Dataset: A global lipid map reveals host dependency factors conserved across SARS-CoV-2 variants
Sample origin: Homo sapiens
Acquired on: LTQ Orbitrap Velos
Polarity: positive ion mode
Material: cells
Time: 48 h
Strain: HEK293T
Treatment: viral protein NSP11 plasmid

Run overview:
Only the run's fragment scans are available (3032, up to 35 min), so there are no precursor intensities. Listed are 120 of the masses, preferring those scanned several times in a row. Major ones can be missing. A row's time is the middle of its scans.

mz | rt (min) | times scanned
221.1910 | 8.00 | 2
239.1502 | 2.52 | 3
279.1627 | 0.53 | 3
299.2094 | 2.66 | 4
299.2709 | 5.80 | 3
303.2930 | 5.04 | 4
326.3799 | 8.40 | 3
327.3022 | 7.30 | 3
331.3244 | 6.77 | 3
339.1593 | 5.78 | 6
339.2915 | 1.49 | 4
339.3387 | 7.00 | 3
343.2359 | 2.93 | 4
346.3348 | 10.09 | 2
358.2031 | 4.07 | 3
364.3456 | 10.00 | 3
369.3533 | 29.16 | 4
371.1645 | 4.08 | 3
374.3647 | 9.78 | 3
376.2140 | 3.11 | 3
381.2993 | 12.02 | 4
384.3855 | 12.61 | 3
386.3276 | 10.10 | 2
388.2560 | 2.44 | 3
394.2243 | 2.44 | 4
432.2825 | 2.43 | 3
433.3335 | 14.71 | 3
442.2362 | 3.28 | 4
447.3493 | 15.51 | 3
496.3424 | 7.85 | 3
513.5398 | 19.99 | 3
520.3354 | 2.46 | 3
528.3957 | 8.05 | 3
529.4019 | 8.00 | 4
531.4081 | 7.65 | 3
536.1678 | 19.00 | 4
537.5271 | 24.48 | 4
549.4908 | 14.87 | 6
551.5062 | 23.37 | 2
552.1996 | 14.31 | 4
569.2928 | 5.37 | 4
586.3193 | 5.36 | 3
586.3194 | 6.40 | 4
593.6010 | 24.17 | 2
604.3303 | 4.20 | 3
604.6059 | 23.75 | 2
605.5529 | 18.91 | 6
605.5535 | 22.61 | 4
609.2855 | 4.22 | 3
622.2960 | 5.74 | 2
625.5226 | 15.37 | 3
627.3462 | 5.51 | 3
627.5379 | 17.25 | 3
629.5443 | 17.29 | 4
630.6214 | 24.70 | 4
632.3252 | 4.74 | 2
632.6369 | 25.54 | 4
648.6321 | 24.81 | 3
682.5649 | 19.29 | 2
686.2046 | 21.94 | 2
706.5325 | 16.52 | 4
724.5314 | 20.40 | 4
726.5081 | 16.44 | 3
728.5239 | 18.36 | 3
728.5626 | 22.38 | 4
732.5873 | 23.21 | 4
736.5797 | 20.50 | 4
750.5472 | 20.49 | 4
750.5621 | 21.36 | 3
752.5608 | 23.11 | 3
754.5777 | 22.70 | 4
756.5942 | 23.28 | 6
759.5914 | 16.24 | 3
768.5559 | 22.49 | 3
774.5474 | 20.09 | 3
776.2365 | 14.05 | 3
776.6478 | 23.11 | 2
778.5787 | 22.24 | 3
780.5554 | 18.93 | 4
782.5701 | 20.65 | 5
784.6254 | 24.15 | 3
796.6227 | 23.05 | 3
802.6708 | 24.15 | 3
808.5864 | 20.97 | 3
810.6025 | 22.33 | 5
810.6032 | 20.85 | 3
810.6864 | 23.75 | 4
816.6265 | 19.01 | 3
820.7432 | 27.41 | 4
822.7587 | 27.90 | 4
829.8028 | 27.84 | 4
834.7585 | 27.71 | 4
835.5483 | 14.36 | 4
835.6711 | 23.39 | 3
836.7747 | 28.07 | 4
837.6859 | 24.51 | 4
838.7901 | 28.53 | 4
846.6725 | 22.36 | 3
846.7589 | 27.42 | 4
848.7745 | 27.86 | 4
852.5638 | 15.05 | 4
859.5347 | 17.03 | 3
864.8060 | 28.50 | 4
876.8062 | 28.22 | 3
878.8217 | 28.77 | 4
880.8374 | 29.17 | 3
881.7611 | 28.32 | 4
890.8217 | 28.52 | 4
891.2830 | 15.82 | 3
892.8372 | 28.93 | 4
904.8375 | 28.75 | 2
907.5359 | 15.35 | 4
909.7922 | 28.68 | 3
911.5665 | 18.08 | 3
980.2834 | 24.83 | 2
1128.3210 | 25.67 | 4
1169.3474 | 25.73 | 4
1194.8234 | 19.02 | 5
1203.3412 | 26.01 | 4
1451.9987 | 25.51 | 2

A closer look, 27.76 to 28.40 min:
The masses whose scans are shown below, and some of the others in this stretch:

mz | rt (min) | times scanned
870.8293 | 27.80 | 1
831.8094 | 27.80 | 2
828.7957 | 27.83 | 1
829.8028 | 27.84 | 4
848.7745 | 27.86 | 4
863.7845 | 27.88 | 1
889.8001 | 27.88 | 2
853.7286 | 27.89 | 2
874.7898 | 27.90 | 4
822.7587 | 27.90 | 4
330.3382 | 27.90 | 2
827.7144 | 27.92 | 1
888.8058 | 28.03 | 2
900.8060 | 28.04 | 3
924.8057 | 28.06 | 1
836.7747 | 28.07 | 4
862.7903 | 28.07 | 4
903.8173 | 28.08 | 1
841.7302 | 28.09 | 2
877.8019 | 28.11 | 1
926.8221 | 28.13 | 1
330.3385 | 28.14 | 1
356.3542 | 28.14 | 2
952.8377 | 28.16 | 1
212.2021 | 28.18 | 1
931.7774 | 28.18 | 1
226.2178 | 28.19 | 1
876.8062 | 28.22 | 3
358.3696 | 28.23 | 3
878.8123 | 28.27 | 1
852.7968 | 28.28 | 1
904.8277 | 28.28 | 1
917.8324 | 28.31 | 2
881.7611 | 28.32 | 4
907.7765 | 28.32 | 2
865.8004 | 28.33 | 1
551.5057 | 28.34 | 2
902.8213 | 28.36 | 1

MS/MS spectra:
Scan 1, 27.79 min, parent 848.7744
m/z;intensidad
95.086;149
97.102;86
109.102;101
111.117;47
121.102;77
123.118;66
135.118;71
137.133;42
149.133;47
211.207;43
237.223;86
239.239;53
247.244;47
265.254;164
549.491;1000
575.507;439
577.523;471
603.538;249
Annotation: Lipid: TG 50:2 (C53H98O6, [M+NH4]+).

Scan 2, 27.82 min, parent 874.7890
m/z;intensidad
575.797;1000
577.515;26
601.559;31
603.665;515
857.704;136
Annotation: Composition C55H104NO6+; not identified further. This scan alone may not settle the call. Much of the strong signal is not assigned to this ion.

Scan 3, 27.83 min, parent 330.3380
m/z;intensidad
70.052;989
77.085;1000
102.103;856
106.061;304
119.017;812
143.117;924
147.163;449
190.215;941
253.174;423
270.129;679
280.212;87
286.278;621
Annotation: Composition C20H44NO2+; not identified further. This scan alone may not settle the call. Much of the strong signal is not assigned to this ion.

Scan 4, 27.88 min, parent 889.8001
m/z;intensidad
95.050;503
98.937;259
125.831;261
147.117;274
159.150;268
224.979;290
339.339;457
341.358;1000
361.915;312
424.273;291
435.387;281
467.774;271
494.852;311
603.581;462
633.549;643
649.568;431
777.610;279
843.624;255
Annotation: Best ion formula, uncertain: C55H105N2O6+. Another ion of the same compound would help confirm this.

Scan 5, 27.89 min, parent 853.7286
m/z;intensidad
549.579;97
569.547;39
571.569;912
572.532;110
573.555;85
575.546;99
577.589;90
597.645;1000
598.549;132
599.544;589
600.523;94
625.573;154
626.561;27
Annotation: Appears at about the same time as scan 1, and the two masses fit one molecule, C53H98O6, as [M+NH4]+ there and [M+Na]+ here. So this ion is probably C53H98NaO6+.

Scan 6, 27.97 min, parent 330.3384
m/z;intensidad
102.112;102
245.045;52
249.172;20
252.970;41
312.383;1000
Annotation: Best ion formula, uncertain: C20H44NO2+. Much of the strong signal is not assigned to this ion.

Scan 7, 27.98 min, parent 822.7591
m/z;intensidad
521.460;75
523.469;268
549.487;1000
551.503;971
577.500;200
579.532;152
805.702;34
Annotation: Best ion formula, uncertain: C51H100NO6+. This scan alone may not settle the call.

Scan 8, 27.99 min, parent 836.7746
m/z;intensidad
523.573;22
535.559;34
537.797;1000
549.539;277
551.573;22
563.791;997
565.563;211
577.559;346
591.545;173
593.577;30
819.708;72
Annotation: Best ion formula, uncertain: C52H102NO6+. Much of the strong signal is not assigned to this ion.

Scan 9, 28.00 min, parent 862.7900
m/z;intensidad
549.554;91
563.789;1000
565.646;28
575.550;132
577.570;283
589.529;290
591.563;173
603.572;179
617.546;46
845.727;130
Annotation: Best ion formula, uncertain: C54H104NO6+.

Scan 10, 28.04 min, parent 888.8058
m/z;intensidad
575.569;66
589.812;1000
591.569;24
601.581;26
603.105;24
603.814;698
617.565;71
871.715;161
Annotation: Best ion formula, uncertain: C56H106NO6+. Much of the strong signal is not assigned to this ion.

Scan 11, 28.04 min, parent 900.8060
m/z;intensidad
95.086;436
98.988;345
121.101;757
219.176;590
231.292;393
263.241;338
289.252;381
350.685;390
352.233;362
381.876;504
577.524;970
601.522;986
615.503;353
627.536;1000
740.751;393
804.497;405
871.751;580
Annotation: Composition C57H106NO6+; not identified further.

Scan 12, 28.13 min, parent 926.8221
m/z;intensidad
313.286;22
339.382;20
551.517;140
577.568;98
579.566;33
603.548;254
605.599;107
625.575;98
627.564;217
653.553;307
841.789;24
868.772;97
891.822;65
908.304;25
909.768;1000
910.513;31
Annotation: Best ion formula, uncertain: C59H108NO6+.

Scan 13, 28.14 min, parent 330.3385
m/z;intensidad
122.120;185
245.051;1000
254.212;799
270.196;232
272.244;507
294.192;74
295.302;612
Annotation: Mass differences fit H2O + NH3 to 295.302. Best ion formula, uncertain: C20H44NO2+. Much of the strong signal is not assigned to this ion.

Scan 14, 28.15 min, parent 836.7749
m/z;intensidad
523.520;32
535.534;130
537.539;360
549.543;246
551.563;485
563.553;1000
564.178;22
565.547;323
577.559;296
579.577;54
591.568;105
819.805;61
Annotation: Composition C52H102NO6+; not identified further. This scan alone may not settle the call.

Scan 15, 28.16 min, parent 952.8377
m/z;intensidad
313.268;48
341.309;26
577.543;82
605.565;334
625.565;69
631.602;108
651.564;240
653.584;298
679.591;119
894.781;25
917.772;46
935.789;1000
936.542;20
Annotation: Best ion formula, uncertain: C61H110NO6+.

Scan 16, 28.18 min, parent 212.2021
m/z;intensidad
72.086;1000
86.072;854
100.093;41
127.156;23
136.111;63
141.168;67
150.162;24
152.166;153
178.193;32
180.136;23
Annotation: Best ion formula, uncertain: C13H26NO+. This scan alone may not settle the call. Much of the strong signal is not assigned to this ion.

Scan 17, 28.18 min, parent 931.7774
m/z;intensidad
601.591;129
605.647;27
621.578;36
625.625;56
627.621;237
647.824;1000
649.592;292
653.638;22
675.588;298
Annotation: Composition C59H104NaO6+; not identified further. This scan alone may not settle the call.

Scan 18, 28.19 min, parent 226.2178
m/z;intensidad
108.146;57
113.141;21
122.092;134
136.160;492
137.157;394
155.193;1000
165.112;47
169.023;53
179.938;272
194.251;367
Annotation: Best ion formula, uncertain: C14H28NO+. This scan alone may not settle the call. Much of the strong signal is not assigned to this ion.

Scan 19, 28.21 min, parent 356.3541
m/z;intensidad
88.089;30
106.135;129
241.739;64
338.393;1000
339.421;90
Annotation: Composition C22H46NO2+; not identified further. Much of the strong signal is not assigned to this ion.

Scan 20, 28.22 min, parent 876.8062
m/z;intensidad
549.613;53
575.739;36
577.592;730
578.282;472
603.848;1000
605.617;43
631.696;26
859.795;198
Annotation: Composition C55H106NO6+; not identified further. This scan alone may not settle the call. Much of the strong signal is not assigned to this ion.

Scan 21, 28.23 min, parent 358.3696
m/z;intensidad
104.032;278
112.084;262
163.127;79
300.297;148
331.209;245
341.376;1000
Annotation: Best ion formula, uncertain: C22H48NO2+.

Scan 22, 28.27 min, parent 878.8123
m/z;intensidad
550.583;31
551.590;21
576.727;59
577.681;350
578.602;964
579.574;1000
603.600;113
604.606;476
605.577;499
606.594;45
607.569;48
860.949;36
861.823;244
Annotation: Best ion formula, uncertain: C55H106NO6+. What was isolated is the M+2 isotope of that ion. (p = 0.55)

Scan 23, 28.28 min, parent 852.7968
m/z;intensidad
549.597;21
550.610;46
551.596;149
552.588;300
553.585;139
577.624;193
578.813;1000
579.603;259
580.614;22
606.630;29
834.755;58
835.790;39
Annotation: Best ion formula, uncertain: C53H104NO6+. What was isolated is the M+2 isotope of that ion.

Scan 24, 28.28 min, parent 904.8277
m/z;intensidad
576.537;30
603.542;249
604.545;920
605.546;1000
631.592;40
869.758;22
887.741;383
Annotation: Composition C57H108NO6+; not identified further. What was isolated is the M+2 isotope of that ion.

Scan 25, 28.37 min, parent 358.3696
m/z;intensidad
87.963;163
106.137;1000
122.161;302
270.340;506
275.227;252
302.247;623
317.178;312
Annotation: Best ion formula, uncertain: C22H48NO2+.

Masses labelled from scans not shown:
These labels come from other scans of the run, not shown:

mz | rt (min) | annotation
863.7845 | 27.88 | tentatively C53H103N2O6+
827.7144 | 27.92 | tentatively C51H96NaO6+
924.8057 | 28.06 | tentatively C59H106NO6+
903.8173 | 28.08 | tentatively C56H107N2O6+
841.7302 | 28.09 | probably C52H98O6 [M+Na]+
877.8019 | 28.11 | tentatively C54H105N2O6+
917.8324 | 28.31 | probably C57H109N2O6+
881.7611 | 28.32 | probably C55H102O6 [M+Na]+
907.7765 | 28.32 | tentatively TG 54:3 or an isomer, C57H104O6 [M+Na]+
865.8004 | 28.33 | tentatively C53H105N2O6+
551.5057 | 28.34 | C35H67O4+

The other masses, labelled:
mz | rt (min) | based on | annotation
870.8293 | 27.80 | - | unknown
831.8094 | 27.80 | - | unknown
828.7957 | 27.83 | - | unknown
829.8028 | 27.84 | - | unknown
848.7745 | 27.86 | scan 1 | TG 50:2, C53H98O6 [M+NH4]+
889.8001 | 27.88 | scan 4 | tentatively C55H105N2O6+
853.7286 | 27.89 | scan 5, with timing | probably [M+Na]+ of the molecule that gives 848.7745 (TG 50:2)
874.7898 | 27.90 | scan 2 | probably C55H104NO6+ (the spectrum may be mixed)
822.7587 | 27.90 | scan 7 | tentatively C51H100NO6+
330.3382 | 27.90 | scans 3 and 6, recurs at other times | probably C20H44NO2+ (the spectrum may be mixed) (perhaps background, or a peak's tail)
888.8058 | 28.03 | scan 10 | tentatively C56H106NO6+ (the spectrum may be mixed)
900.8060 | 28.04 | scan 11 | probably C57H106NO6+
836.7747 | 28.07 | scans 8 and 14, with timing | probably [M+NH4]+ of the molecule that gives 841.7302 (C52H98O6)
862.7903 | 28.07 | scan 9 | tentatively C54H104NO6+
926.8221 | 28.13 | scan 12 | tentatively C59H108NO6+
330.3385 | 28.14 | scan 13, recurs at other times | tentatively C20H44NO2+ (the spectrum may be mixed) (perhaps background, or a peak's tail)
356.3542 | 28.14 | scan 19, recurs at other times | probably C22H46NO2+ (the spectrum may be mixed) (perhaps background, or a peak's tail)
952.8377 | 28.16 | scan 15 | tentatively C61H110NO6+
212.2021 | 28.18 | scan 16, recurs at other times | tentatively C13H26NO+ (the spectrum may be mixed) (perhaps background, or a peak's tail)
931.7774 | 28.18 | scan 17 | probably C59H104NaO6+
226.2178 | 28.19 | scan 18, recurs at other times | tentatively C14H28NO+ (the spectrum may be mixed) (perhaps background, or a peak's tail)
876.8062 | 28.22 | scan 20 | probably C55H106NO6+ (the spectrum may be mixed)
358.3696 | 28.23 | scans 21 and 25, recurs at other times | tentatively C22H48NO2+ (perhaps background, or a peak's tail)
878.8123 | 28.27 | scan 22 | perhaps an isotope peak of C55H106NO6+
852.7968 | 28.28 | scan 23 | perhaps an isotope peak of C53H104NO6+
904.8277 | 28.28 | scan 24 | perhaps an isotope peak of C57H108NO6+
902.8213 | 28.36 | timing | probably [M+NH4]+ of the molecule that gives 907.7765 (tentatively TG 54:3 or an isomer)

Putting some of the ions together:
- At 27.86 min, 2 masses probably come from one molecule, TG 50:2 (C53H98O6): 848.7745 [M+NH4]+ and 853.7286 [M+Na]+.
- At 28.09 min, 2 masses probably come from one molecule, C52H98O6: 841.7302 [M+Na]+ and 836.7747 [M+NH4]+.
- At 28.32 min, 2 masses probably come from one molecule, tentatively TG 54:3 or an isomer (C57H104O6): 907.7765 [M+Na]+ and 902.8213 [M+NH4]+.